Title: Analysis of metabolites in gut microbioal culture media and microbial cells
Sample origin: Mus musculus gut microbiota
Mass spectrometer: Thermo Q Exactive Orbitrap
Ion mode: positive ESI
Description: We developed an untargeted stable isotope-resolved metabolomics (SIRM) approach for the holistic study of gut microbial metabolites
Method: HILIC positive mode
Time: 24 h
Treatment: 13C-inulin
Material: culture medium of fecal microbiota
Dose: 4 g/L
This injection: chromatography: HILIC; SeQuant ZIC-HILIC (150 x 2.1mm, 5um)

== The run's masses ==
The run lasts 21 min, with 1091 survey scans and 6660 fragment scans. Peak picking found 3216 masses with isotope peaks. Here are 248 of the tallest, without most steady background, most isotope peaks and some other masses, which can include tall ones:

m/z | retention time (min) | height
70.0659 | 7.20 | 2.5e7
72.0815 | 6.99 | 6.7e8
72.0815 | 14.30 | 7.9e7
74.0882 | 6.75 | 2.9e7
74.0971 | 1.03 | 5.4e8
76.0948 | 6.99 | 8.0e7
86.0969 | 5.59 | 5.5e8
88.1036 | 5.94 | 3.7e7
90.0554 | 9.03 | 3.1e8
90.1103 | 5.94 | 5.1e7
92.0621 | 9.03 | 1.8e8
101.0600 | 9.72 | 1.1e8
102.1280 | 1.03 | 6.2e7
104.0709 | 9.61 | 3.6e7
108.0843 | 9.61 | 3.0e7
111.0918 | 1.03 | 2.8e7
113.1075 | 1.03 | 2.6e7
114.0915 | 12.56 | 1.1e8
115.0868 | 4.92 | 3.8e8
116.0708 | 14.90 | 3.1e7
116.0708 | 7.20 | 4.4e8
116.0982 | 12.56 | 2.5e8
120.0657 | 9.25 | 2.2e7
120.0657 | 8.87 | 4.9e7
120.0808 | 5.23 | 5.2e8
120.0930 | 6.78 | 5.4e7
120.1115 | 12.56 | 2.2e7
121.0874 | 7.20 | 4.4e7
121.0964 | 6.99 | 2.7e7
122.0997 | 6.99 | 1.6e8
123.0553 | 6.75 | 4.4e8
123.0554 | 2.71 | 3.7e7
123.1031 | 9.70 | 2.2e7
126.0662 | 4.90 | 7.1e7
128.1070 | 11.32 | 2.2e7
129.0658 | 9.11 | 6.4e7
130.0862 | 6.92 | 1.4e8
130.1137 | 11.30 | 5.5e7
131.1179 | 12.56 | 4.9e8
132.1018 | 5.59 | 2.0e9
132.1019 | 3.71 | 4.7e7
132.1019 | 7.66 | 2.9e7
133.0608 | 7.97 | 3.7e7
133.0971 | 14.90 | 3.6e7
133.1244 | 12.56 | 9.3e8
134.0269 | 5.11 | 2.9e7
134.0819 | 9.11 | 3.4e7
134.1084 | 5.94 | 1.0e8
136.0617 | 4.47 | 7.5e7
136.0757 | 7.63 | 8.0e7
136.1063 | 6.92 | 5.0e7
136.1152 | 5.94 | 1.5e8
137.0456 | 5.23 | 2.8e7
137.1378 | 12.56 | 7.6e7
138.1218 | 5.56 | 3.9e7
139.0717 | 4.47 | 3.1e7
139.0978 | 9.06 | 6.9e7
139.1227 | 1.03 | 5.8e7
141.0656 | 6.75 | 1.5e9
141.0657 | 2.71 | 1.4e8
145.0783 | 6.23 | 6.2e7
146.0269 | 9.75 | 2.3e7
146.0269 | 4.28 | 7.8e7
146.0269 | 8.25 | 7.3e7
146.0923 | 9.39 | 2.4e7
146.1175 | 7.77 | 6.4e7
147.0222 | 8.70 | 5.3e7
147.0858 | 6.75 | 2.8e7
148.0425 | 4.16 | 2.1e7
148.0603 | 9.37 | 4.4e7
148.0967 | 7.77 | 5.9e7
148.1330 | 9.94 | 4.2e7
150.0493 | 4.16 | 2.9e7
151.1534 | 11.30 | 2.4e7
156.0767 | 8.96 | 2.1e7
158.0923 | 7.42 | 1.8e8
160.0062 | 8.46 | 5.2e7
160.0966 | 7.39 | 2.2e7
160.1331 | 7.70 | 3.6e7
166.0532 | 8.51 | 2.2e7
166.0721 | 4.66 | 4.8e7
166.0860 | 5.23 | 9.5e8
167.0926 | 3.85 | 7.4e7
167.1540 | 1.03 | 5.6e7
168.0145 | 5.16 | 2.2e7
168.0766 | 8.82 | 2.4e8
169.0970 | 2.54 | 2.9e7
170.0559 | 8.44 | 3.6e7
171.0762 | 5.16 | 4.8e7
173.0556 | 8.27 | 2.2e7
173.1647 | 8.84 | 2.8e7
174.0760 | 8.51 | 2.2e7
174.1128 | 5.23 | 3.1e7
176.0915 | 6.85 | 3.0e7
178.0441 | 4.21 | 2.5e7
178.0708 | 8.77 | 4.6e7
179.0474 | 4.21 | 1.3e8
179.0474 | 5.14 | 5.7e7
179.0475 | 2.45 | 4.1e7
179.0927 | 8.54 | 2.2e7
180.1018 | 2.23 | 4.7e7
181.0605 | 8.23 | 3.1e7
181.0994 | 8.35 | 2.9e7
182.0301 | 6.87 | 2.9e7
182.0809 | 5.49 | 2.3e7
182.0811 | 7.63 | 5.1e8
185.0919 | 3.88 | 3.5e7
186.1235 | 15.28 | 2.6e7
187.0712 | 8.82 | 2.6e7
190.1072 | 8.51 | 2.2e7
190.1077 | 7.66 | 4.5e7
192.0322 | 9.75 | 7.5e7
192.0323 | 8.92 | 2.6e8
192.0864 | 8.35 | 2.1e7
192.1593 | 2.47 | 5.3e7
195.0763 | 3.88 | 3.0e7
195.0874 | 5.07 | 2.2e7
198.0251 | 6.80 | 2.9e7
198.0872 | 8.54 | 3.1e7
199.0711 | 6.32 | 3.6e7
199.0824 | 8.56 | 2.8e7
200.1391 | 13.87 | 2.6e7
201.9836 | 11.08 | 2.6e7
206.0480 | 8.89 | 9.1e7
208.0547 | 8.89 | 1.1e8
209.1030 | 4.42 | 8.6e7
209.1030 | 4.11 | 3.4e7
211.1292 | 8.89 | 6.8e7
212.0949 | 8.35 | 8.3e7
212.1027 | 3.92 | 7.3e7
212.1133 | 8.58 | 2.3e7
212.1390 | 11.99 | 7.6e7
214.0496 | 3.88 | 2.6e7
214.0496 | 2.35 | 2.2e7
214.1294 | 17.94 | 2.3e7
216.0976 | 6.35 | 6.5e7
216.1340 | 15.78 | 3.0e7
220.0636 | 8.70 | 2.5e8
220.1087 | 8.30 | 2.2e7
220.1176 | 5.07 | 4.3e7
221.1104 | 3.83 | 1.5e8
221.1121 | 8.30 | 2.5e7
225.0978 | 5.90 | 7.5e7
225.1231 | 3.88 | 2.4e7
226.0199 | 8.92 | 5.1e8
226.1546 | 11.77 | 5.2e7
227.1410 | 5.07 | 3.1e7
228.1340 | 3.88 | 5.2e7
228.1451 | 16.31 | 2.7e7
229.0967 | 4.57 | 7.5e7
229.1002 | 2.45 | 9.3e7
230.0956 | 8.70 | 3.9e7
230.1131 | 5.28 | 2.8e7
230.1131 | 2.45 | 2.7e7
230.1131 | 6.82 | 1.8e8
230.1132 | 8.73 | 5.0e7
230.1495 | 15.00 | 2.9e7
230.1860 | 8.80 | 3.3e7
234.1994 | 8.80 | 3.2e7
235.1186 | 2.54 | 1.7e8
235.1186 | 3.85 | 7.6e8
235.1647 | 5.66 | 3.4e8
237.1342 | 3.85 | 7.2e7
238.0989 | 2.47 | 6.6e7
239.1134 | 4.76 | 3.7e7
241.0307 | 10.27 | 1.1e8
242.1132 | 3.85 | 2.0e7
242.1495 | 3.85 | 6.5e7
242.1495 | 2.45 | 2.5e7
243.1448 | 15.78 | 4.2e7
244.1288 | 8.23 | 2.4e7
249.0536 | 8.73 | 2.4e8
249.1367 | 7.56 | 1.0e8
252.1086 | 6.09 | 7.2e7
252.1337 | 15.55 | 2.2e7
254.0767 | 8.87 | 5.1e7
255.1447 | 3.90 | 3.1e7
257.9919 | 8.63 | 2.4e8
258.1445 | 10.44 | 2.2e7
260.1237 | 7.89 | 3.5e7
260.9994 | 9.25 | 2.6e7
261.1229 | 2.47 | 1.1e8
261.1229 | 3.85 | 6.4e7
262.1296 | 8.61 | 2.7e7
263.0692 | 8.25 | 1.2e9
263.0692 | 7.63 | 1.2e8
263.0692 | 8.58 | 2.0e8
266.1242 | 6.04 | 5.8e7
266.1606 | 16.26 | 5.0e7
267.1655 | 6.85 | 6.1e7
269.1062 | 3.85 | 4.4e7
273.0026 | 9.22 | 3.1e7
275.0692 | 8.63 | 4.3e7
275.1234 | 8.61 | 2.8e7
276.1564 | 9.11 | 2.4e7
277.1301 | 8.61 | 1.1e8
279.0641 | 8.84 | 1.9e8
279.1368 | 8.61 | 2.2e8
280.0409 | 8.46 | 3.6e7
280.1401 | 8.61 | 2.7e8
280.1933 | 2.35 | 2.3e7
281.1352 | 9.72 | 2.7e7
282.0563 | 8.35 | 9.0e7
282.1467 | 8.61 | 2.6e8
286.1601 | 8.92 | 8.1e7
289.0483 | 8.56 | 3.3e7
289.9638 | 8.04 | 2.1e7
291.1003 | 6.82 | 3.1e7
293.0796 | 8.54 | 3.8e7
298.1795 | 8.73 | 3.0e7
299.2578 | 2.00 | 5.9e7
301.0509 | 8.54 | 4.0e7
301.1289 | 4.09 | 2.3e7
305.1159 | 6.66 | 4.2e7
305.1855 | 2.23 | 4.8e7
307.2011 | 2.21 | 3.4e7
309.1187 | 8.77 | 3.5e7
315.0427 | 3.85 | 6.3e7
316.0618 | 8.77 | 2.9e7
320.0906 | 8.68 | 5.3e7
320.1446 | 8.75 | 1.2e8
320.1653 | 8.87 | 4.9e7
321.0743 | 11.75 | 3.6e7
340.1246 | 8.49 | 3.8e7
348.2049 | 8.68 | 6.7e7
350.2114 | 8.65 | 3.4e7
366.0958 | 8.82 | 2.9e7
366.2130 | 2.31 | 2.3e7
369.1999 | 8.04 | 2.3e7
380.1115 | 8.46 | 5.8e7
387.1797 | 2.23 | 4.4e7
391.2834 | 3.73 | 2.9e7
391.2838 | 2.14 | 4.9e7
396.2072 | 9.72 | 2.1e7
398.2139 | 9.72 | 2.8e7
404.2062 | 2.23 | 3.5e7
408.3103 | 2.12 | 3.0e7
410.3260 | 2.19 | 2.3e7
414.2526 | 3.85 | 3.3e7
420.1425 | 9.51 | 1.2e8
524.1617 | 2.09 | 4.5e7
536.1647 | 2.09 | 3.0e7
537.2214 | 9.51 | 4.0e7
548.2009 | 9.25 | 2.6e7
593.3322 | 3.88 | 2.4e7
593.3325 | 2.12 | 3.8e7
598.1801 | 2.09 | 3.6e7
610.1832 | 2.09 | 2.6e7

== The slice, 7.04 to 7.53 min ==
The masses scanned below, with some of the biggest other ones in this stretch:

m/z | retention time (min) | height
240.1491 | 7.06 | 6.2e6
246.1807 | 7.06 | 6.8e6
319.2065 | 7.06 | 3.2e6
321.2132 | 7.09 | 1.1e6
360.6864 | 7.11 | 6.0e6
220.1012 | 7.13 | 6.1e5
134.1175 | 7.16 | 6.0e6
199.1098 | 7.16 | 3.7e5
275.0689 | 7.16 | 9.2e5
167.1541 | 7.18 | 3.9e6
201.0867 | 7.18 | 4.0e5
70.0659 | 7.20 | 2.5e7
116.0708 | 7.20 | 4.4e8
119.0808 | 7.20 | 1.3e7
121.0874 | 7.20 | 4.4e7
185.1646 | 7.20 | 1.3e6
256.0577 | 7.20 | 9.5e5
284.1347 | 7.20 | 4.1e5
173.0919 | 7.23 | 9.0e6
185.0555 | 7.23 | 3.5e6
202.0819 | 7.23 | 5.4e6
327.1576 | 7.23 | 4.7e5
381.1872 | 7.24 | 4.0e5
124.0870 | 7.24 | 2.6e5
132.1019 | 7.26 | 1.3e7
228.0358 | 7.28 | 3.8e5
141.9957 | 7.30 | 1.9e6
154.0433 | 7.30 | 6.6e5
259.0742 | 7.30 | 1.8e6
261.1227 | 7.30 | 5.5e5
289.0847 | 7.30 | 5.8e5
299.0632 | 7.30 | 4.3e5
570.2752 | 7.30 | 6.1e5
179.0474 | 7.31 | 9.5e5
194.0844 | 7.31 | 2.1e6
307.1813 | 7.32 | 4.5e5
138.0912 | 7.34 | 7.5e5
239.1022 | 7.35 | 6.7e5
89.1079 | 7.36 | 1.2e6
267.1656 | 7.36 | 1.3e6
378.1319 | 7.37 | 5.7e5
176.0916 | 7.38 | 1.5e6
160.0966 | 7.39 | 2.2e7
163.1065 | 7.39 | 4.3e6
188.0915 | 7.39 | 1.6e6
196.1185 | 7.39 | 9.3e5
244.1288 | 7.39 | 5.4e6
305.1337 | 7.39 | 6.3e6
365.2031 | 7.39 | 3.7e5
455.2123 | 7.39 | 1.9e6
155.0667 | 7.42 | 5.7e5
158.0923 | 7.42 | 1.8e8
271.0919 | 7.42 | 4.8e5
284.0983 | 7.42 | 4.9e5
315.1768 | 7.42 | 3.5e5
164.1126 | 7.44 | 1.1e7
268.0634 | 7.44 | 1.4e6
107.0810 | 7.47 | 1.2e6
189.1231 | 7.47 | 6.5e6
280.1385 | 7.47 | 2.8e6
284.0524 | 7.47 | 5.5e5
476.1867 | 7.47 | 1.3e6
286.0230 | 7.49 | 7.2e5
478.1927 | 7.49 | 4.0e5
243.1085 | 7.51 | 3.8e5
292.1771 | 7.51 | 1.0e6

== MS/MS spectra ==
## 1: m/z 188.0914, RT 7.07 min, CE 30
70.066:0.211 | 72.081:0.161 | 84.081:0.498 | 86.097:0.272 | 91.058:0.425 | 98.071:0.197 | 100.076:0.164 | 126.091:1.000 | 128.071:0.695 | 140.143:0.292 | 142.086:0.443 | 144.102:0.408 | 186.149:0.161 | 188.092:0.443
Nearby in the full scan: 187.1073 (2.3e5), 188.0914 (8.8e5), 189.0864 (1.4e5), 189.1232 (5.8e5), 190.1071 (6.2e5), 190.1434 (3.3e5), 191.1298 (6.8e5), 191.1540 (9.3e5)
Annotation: Composition C8H14NO4+; not identified further. Likely class: Carboxylic acids and derivatives.
Assigned peaks: 188.092: C8H14NO4+ (precursor); 144.102: C7H14NO2+ (loss of CO2); 142.086: C7H12NO2+ (loss of CH2O2); 128.071: C6H10NO2+ (loss of C2H4O2); 126.091: C7H12NO+ (loss of CH2O3); 100.076: C5H10NO+ (loss of C3H4O3); 86.097: C5H12N+; 84.081: C5H10N+; 72.081: C4H10N+; 70.066: C4H8N+

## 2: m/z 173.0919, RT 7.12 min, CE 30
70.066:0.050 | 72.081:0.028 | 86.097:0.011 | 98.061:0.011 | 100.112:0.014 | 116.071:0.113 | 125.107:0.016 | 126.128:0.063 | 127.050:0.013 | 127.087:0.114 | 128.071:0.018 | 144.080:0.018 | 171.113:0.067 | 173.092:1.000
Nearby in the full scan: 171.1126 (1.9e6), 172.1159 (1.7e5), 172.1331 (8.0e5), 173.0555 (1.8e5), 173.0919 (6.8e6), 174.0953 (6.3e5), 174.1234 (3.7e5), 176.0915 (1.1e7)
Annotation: Likely formula C7H12N2O3 ([M+H]+, ion C7H13N2O3+). Likely class: Carboxylic acids and derivatives.
Assigned peaks: 173.092: C7H13N2O3+ (precursor); 128.071: C6H10NO2+ (loss of CH3NO); 127.087: C6H11N2O+ (loss of CH2O2); 127.050: C5H7N2O2+ (loss of C2H6O); 116.071: C5H10NO2+ (loss of C2H3NO); 98.061: C5H8NO+ (loss of C2H5NO2); 86.097: C5H12N+ (loss of C2HNO3); 72.081: C4H10N+; 70.066: C4H8N+

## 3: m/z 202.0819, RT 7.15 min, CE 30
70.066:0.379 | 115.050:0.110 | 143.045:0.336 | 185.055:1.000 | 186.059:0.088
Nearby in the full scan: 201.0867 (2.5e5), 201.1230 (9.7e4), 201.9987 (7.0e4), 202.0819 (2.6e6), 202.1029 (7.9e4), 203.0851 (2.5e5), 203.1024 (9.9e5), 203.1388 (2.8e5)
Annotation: Composition C7H12N3O4+; not identified further.
Assigned peaks: 185.055: C7H9N2O4+ (loss of NH3); 143.045: C5H7N2O3+ (loss of C2H5NO); 115.050: C4H7N2O2+ (loss of C3H5NO2); 70.066: C4H8N+

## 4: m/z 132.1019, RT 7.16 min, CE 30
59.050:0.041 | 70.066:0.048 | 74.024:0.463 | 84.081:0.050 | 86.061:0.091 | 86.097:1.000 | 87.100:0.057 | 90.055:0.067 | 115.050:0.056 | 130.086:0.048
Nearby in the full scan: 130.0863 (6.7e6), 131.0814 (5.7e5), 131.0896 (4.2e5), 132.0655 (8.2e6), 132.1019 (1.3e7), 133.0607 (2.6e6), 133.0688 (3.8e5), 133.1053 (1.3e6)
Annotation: Likely formula C6H13NO2 ([M+H]+, ion C6H14NO2+). Likely class: Carboxylic acids and derivatives.
Assigned peaks: 90.055: C3H8NO2+ (loss of C3H6); 86.097: C5H12N+ (loss of CH2O2); 86.061: C4H8NO+ (loss of C2H6O); 84.081: C5H10N+ (loss of CH4O2); 74.024: C2H4NO2+ (loss of C4H10); 70.066: C4H8N+ (loss of C2H6O2); 59.050: C3H7O+ (loss of C3H7NO)
Possible structures for C6H13NO2 [M+H]+ (probability): Leucine, CC(C)CC(N)C(=O)O, p=0.27; Isoleucine, CCC(C)C(N)C(=O)O, p=0.06; not listed, p=0.67

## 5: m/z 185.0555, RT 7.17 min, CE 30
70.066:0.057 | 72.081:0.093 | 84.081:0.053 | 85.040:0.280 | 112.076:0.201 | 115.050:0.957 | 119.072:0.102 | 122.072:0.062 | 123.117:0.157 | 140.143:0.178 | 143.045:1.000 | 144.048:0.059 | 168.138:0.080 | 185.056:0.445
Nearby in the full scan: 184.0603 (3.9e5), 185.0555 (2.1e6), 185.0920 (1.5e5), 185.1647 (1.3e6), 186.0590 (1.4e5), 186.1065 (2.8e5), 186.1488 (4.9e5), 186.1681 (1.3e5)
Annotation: Elutes with scan 3, which has this ion among its fragments, so it may be a piece broken off in the ion source. Going by this scan only: Composition C7H9N2O4+; not identified further.
Assigned peaks: 185.056: C7H9N2O4+ (precursor); 143.045: C5H7N2O3+ (loss of C2H2O); 115.050: C4H7N2O2+ (loss of C3H2O2); 85.040: C3H5N2O+; 70.066: C4H8N+

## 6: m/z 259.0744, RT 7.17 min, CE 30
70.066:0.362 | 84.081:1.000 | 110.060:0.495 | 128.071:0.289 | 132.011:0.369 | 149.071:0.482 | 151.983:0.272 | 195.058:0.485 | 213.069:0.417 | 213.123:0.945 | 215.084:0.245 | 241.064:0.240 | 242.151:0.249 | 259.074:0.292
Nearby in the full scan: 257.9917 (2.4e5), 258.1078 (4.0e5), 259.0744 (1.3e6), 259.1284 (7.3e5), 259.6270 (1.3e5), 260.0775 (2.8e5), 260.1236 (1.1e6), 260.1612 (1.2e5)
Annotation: Best ion formula, uncertain: C10H15N2O4S+.
Assigned peaks: 259.074: C10H15N2O4S+ (precursor); 241.064: C10H13N2O3S+ (loss of H2O); 215.084: C9H15N2O2S+ (loss of CO2); 213.069: C9H13N2O2S+ (loss of CH2O2); 195.058: C9H11N2OS+ (loss of CH2O2 + H2O); 149.071: C8H9N2O+; 132.011: C4H6NO2S+; 128.071: C6H10NO2+; 110.060: C6H8NO+; 84.081: C5H10N+; 70.066: C4H8N+

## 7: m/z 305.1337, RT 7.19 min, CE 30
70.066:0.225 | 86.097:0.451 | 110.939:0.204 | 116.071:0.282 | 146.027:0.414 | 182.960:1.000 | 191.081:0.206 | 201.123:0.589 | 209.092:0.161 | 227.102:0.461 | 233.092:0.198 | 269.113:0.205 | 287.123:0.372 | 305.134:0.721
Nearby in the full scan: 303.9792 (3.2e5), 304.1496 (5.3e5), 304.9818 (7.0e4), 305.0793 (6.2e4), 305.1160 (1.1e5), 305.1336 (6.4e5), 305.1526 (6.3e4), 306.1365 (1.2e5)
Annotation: Composition C12H21N2O7+; not identified further. This scan alone may not settle the call.
Assigned peaks: 305.134: C12H21N2O7+ (precursor); 287.123: C12H19N2O6+ (loss of H2O); 269.113: C12H17N2O5+ (loss of 2 H2O); 233.092: C12H13N2O3+; 227.102: C10H15N2O4+ (loss of C2H6O3); 209.092: C10H13N2O3+; 201.123: C9H17N2O3+; 191.081: C10H11N2O2+; 116.071: C5H10NO2+; 86.097: C5H12N+; 70.066: C4H8N+

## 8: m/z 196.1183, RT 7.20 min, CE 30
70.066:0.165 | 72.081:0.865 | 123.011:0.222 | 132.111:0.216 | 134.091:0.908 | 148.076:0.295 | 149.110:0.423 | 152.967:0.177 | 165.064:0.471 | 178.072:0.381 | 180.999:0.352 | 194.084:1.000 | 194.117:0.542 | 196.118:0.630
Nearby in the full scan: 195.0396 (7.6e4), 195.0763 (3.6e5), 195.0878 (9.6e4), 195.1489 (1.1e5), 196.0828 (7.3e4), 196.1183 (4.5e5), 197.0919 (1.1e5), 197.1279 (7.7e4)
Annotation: Low-mass fragments fit 72.081 C4H10N+.

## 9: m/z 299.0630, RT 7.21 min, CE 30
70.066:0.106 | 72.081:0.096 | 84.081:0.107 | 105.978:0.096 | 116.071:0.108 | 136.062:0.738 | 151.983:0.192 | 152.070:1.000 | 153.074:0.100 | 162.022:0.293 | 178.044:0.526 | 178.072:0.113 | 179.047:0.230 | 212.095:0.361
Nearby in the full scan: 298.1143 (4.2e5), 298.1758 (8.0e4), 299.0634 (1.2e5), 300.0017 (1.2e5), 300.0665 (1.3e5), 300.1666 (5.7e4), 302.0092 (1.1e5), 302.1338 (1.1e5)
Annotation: Low-mass fragments fit 152.070 C8H10NO2+, 136.062 C5H6N5+, 116.071 C5H10NO2+, 84.081 C5H10N+, 72.081 C4H10N+, 70.066 C4H8N+.

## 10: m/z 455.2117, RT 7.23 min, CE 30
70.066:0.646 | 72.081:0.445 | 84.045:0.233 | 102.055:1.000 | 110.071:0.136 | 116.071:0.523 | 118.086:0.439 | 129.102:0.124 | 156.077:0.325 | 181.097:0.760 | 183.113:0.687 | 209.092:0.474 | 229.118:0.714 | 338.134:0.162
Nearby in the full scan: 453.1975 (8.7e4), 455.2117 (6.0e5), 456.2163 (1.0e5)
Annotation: Likely formula C20H30N4O8 ([M+H]+, ion C20H31N4O8+).
Assigned peaks: 229.118: C10H17N2O4+; 209.092: C10H13N2O3+; 183.113: C9H15N2O2+; 181.097: C9H13N2O2+; 156.077: C6H10N3O2+; 129.102: C6H13N2O+; 118.086: C5H12NO2+; 116.071: C5H10NO2+; 110.071: C5H8N3+; 102.055: C4H8NO2+; 84.045: C4H6NO+; 72.081: C4H10N+; 70.066: C4H8N+
Possible structures for C20H32N4O9 [M+H-H2O]+ (probability): CC(C)C(NC(=O)C(CCC(=O)O)NC(=O)C1CCCN1C(=O)C(N)CCC(=O)O)C(=O)O (in silico), p=0.10; not listed, p=0.90

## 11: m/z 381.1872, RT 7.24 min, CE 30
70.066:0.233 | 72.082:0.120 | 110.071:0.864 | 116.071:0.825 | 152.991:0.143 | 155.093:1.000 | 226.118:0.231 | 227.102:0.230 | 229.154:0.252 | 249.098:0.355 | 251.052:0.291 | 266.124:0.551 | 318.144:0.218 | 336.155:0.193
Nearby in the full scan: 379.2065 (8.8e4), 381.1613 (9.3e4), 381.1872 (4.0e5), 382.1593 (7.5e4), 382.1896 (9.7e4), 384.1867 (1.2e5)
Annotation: [M+H]+ of C16H24N6O5; a weak lead is NC(=O)CCC(NC(=O)C(N)Cc1cnc[nH]1)C(=O)N1CCCC1C(=O)O or something close to it.
Assigned peaks: 266.124: C11H16N5O3+; 249.098: C11H13N4O3+; 229.154: C11H21N2O3+; 227.102: C10H15N2O4+; 226.118: C10H16N3O3+; 155.093: C6H11N4O+; 116.071: C5H10NO2+; 110.071: C5H8N3+; 72.082: C4H10N+; 70.066: C4H8N+
Possible structures for C16H24N6O5 [M+H]+ (probability): NC(=O)CCC(NC(=O)C(N)Cc1cnc[nH]1)C(=O)N1CCCC1C(=O)O, p=0.43; not listed, p=0.57

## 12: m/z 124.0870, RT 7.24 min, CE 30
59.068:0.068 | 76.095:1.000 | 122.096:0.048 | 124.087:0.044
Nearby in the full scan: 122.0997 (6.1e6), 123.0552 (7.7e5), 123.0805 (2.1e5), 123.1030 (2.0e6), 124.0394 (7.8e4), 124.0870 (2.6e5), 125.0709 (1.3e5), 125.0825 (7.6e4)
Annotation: Composition C6H10N3+; not identified further. Possibly formed in the source. Some main peaks are unassigned, so the spectrum may be mixed.

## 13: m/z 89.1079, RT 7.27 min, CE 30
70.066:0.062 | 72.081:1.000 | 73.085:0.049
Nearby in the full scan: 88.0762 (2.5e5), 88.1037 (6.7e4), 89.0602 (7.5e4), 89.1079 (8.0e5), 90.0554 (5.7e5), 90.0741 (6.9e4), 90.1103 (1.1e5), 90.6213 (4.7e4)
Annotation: Likely formula C4H12N2 ([M+H]+, ion C4H13N2+). Likely class: Organonitrogen compounds.
Assigned peaks: 72.081: C4H10N+ (loss of NH3)
Possible structures for C4H12N2 [M+H]+ (probability): Putrescine, NCCCCN, p=0.11; 1,1-Dimethylethylenediamine, CN(C)CCN, p=0.05; N-Ethylethylenediamine, CCNCCN, p=0.03; not listed, p=0.81

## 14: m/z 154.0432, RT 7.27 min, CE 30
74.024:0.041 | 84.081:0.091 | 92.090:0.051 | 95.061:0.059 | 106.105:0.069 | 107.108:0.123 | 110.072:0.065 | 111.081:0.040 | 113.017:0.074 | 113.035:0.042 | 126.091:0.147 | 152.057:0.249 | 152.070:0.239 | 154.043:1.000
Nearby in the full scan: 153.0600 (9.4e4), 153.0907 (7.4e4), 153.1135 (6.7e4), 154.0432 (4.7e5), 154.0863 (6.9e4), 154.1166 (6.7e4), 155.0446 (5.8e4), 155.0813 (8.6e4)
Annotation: Low-mass fragments fit 95.061 C5H7N2+.

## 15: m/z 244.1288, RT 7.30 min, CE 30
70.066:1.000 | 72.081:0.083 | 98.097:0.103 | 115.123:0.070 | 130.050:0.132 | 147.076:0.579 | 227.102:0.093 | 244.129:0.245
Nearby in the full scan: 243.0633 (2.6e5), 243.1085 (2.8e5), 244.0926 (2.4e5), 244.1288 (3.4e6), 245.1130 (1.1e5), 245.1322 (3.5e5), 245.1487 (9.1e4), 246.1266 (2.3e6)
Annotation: [M+H]+ of C10H17N3O4; probably Pro-Gln, NC(=O)CCC(NC(=O)C1CCCN1)C(=O)O or a near isomer.
Assigned peaks: 244.129: C10H18N3O4+ (precursor); 227.102: C10H15N2O4+ (loss of NH3); 147.076: C5H11N2O3+ (loss of C5H7NO); 130.050: C5H8NO3+; 115.123: C6H15N2+; 98.097: C6H12N+; 72.081: C4H10N+; 70.066: C4H8N+
Possible structures for C10H17N3O4 [M+H]+ (probability): Pro-Gln, NC(=O)CCC(NC(=O)C1CCCN1)C(=O)O, p=0.40; not listed, p=0.60

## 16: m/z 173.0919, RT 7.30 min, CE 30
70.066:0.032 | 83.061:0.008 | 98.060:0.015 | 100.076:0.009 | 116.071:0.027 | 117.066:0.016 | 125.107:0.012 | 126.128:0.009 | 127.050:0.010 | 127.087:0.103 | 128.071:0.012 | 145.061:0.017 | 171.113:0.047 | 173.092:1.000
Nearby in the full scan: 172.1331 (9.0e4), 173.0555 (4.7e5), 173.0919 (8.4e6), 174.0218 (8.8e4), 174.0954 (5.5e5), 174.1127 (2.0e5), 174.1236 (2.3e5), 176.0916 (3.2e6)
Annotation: Likely formula C7H12N2O3 ([M+H]+, ion C7H13N2O3+).
Assigned peaks: 173.092: C7H13N2O3+ (precursor); 145.061: C5H9N2O3+ (loss of C2H4); 128.071: C6H10NO2+ (loss of CH3NO); 127.087: C6H11N2O+ (loss of CH2O2); 127.050: C5H7N2O2+ (loss of C2H6O); 117.066: C4H9N2O2+ (loss of C3H4O); 116.071: C5H10NO2+ (loss of C2H3NO); 100.076: C5H10NO+ (loss of C2H3NO2); 98.060: C5H8NO+ (loss of C2H5NO2); 83.061: C4H7N2+ (loss of C3H6O3); 70.066: C4H8N+

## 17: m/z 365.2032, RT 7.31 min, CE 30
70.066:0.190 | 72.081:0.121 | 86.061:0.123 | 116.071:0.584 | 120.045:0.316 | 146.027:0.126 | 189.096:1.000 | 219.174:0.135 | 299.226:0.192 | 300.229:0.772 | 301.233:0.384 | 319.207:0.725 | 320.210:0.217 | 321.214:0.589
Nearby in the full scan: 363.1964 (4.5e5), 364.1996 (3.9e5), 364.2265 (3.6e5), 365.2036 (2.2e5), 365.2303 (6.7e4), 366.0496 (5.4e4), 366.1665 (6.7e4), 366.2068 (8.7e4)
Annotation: Mass differences fit CO2 to 321.214. Low-mass fragments fit 116.071 C5H10NO2+, 86.061 C4H8NO+, 72.081 C4H10N+, 70.066 C4H8N+.

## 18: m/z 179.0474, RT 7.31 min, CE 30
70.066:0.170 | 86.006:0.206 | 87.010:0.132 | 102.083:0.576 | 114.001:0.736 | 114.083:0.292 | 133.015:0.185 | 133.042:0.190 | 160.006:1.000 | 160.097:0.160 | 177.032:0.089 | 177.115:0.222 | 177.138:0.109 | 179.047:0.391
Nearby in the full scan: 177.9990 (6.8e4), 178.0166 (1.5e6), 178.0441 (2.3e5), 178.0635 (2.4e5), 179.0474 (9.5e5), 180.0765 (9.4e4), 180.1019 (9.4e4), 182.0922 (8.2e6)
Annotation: Mass differences fit CH2O2 to 133.042. Low-mass fragments fit 70.066 C4H8N+.

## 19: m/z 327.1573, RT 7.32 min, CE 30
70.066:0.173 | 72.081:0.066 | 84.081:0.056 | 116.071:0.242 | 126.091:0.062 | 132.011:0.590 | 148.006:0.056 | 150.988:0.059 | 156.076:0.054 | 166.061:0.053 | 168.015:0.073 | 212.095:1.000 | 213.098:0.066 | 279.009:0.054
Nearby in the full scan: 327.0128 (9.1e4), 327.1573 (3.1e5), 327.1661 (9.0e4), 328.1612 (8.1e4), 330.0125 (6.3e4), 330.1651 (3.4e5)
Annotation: Low-mass fragments fit 126.091 C7H12NO+, 116.071 C5H10NO2+, 84.081 C5H10N+, 72.081 C4H10N+, 70.066 C4H8N+.

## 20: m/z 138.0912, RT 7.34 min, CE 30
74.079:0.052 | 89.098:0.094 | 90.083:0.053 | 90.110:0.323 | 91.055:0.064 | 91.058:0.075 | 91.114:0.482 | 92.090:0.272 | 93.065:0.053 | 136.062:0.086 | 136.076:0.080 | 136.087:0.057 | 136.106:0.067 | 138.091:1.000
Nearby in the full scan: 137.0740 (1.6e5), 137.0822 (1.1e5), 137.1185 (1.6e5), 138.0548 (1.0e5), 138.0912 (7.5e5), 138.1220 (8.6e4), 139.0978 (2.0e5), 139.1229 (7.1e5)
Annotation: Best ion formula, uncertain: C8H12NO+.

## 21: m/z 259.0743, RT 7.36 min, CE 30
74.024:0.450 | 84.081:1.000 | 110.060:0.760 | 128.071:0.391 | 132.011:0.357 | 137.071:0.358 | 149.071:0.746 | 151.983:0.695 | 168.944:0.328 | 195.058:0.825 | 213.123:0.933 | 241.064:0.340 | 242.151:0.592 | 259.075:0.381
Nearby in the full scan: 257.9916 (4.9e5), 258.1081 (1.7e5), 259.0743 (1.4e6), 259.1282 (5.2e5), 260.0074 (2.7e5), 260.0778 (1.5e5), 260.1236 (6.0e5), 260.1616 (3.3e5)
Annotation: Best ion formula, uncertain: C10H15N2O4S+.
Assigned peaks: 259.075: C10H15N2O4S+ (precursor); 241.064: C10H13N2O3S+ (loss of H2O); 195.058: C9H11N2OS+ (loss of CH2O2 + H2O); 149.071: C8H9N2O+; 137.071: C7H9N2O+; 132.011: C4H6NO2S+; 128.071: C6H10NO2+; 110.060: C6H8NO+; 84.081: C5H10N+; 74.024: C2H4NO2+

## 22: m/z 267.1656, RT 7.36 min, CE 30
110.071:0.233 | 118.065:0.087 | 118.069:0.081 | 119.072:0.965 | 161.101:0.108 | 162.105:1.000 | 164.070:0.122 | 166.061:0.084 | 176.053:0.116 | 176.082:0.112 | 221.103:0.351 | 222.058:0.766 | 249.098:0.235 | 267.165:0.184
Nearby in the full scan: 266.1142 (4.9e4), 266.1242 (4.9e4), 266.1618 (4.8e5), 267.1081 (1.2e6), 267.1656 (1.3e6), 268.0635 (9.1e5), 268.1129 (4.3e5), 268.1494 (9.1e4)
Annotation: Low-mass fragments fit 118.065 C8H8N+, 110.071 C5H8N3+.

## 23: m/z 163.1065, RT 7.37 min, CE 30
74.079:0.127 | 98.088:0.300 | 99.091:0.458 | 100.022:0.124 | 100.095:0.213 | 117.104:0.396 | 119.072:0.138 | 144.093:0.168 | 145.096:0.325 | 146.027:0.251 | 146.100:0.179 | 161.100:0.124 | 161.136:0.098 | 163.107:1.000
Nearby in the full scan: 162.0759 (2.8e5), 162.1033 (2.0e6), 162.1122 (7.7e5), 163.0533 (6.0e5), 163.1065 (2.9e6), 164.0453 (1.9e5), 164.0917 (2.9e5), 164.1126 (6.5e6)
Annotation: Mass differences fit H2O to 145.096, CH2O2 + H2O to 99.091. Low-mass fragments fit 99.091 C5H11N2+.

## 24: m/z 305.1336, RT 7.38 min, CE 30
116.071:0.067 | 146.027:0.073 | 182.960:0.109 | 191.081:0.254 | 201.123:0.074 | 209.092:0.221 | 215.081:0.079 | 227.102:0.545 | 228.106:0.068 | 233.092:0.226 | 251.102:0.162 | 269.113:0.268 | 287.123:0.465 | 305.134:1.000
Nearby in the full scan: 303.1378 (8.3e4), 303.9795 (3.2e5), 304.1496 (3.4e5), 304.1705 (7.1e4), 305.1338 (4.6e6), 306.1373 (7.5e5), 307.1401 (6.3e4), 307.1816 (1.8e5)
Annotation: [M+H]+ of C12H20N2O7; probably Deoxyfructosazine, OCC(O)C(O)Cc1cnc(C(O)C(O)C(O)CO)cn1 or a near isomer.
Assigned peaks: 305.134: C12H21N2O7+ (precursor); 287.123: C12H19N2O6+ (loss of H2O); 269.113: C12H17N2O5+ (loss of 2 H2O); 251.102: C12H15N2O4+ (loss of 3 H2O); 233.092: C12H13N2O3+; 227.102: C10H15N2O4+ (loss of C2H6O3); 215.081: C12H11N2O2+; 209.092: C10H13N2O3+; 201.123: C9H17N2O3+; 191.081: C10H11N2O2+; 116.071: C5H10NO2+
Possible structures for C12H20N2O7 [M+H]+ (probability): Deoxyfructosazine, OCC(O)C(O)Cc1cnc(C(O)C(O)C(O)CO)cn1, p=0.11; OCC(O)C(O)Cc1cncc(C(O)C(O)C(O)CO)n1, p=0.10; not listed, p=0.79

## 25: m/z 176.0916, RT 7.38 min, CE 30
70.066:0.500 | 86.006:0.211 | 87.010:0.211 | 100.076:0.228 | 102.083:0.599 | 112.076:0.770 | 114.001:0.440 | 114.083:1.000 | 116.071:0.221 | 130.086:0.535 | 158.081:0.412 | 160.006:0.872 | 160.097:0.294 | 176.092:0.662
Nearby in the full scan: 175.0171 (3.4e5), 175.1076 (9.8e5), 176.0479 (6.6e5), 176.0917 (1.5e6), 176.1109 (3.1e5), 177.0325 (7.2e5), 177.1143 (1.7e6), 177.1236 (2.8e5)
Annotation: Likely formula C7H13NO4 ([M+H]+, ion C7H14NO4+).

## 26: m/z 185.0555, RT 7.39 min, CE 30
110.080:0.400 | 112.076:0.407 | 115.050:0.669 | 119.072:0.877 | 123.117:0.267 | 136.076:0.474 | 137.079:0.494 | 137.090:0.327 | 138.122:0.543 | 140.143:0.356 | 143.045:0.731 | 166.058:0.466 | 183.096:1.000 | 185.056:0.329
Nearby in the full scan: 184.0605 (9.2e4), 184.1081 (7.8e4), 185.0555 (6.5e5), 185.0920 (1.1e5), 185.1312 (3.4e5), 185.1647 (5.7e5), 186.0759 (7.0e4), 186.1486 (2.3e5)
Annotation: This mass peaks at the same time as that of scan 3, whose fragments include this mass, so it may be a piece formed before the scan. From this scan alone: Composition C7H9N2O4+; not identified further. This scan alone may not settle the call. Some main peaks are unassigned, so the spectrum may be mixed. The spectrum may be mixed.

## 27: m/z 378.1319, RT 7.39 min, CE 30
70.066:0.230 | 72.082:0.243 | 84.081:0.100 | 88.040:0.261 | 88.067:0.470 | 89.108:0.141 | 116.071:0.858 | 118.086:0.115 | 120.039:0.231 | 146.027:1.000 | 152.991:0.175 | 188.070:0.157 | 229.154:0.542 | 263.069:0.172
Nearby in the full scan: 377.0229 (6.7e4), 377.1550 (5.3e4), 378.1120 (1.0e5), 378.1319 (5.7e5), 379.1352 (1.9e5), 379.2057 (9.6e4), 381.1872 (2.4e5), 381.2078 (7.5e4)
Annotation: Low-mass fragments fit 118.086 C5H12NO2+, 116.071 C5H10NO2+, 89.108 C4H13N2+, 88.040 C3H6NO2+, 84.081 C5H10N+, 72.082 C4H10N+, 70.066 C4H8N+.

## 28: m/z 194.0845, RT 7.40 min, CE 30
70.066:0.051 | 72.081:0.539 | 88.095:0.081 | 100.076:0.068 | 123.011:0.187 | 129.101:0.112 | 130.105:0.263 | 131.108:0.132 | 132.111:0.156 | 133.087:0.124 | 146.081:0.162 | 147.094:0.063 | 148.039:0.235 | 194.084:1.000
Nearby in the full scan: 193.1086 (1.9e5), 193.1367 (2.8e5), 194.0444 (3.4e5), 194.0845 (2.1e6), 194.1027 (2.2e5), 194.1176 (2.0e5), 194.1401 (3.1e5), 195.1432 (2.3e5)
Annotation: Composition C7H16NO3S+; not identified further. This ion alone may not settle the call.

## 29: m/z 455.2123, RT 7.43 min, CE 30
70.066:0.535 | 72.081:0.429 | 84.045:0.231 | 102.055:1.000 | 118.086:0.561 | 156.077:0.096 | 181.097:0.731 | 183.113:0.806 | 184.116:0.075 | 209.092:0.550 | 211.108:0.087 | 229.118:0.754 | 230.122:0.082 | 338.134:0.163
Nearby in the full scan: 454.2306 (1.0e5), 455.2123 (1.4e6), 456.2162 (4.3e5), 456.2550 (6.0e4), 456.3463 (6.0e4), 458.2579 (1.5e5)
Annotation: Likely formula C20H30N4O8 ([M+H]+, ion C20H31N4O8+).
Assigned peaks: 338.134: C15H20N3O6+; 229.118: C10H17N2O4+; 211.108: C10H15N2O3+; 209.092: C10H13N2O3+; 183.113: C9H15N2O2+; 181.097: C9H13N2O2+; 156.077: C6H10N3O2+; 118.086: C5H12NO2+; 102.055: C4H8NO2+; 84.045: C4H6NO+; 72.081: C4H10N+; 70.066: C4H8N+
Possible structures for C20H32N4O9 [M+H-H2O]+ (probability): CC(C)C(NC(=O)C(CCC(=O)O)NC(=O)C1CCCN1C(=O)C(N)CCC(=O)O)C(=O)O (in silico), p=0.10; not listed, p=0.90

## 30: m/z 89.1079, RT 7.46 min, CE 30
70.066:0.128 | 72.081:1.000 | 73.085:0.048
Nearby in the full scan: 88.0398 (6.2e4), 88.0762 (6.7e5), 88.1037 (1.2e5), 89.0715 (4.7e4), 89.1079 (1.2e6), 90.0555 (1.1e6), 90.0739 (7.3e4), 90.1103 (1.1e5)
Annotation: Likely formula C4H12N2 ([M+H]+, ion C4H13N2+). Likely class: Organonitrogen compounds.
Assigned peaks: 72.081: C4H10N+ (loss of NH3)
Possible structures for C4H12N2 [M+H]+ (probability): Putrescine, NCCCCN, p=0.11; 1,1-Dimethylethylenediamine, CN(C)CCN, p=0.05; N-Ethylethylenediamine, CCNCCN, p=0.03; not listed, p=0.81

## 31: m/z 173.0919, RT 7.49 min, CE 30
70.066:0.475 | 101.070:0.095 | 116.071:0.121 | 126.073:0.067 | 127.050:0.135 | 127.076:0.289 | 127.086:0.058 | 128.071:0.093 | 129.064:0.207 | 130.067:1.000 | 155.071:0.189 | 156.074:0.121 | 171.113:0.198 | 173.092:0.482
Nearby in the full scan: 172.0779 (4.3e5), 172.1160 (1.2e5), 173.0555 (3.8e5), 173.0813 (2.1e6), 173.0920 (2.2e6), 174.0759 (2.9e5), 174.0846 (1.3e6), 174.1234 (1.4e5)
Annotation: Composition C7H13N2O3+; not identified further. Some main peaks are unassigned, so the spectrum may be mixed. The spectrum may be mixed.

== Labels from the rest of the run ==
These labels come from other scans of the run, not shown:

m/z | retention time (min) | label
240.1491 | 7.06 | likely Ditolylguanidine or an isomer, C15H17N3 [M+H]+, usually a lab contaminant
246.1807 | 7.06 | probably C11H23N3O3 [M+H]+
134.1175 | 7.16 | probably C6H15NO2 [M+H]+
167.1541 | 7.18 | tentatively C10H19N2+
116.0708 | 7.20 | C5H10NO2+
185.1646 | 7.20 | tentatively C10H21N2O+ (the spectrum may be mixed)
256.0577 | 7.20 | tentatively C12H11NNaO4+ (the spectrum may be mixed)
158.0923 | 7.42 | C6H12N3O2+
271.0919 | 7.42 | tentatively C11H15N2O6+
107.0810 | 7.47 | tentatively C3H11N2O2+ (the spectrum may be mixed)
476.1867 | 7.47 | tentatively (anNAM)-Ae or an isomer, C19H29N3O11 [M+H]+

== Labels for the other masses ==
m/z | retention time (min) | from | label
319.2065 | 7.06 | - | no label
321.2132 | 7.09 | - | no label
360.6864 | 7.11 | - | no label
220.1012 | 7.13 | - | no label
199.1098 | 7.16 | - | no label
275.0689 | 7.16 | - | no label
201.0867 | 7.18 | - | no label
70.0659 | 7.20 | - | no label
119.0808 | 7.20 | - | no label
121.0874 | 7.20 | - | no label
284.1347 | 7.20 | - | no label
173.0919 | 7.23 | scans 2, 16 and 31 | probably C7H12N2O3 [M+H]+
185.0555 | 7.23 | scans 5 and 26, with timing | C7H9N2O4+, probably an in-source fragment of the molecule that gives 202.0819 (C7H12N3O4+)
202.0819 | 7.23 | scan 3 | C7H12N3O4+
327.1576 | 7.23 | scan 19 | no label
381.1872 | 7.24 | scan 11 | tentatively NC(=O)CCC(NC(=O)C(N)Cc1cnc[nH]1)C(=O)N1CCCC1C(=O)O or an isomer, C16H24N6O5 [M+H]+
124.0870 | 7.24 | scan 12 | probably C6H10N3+ (the spectrum may be mixed)
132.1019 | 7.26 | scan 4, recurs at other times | probably C6H13NO2 [M+H]+ (perhaps background, or a peak's tail)
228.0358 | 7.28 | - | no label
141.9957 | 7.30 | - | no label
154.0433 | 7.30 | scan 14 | no label
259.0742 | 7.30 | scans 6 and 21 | tentatively C10H15N2O4S+
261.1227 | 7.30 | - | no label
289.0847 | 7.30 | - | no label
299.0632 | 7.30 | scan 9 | no label
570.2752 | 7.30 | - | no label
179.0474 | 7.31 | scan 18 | no label
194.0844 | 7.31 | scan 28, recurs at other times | probably C7H16NO3S+ (perhaps background, or a peak's tail)
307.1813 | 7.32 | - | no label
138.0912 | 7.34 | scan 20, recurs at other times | tentatively C8H12NO+ (perhaps background, or a peak's tail)
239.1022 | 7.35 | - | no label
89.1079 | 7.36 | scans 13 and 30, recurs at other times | probably C4H12N2 [M+H]+ (perhaps background, or a peak's tail)
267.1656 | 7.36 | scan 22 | no label
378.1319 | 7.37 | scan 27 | no label
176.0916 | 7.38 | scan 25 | probably C7H13NO4 [M+H]+
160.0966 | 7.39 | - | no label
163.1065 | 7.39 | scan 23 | no label
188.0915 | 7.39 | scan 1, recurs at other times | C8H14NO4+ (perhaps background, or a peak's tail)
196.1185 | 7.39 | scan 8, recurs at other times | no label (perhaps background, or a peak's tail)
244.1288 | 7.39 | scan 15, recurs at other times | likely Pro-Gln or an isomer, C10H17N3O4 [M+H]+ (perhaps background, or a peak's tail)
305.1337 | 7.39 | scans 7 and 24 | likely Deoxyfructosazine or an isomer, C12H20N2O7 [M+H]+
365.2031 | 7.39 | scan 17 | no label
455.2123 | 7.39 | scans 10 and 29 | probably C20H30N4O8 [M+H]+
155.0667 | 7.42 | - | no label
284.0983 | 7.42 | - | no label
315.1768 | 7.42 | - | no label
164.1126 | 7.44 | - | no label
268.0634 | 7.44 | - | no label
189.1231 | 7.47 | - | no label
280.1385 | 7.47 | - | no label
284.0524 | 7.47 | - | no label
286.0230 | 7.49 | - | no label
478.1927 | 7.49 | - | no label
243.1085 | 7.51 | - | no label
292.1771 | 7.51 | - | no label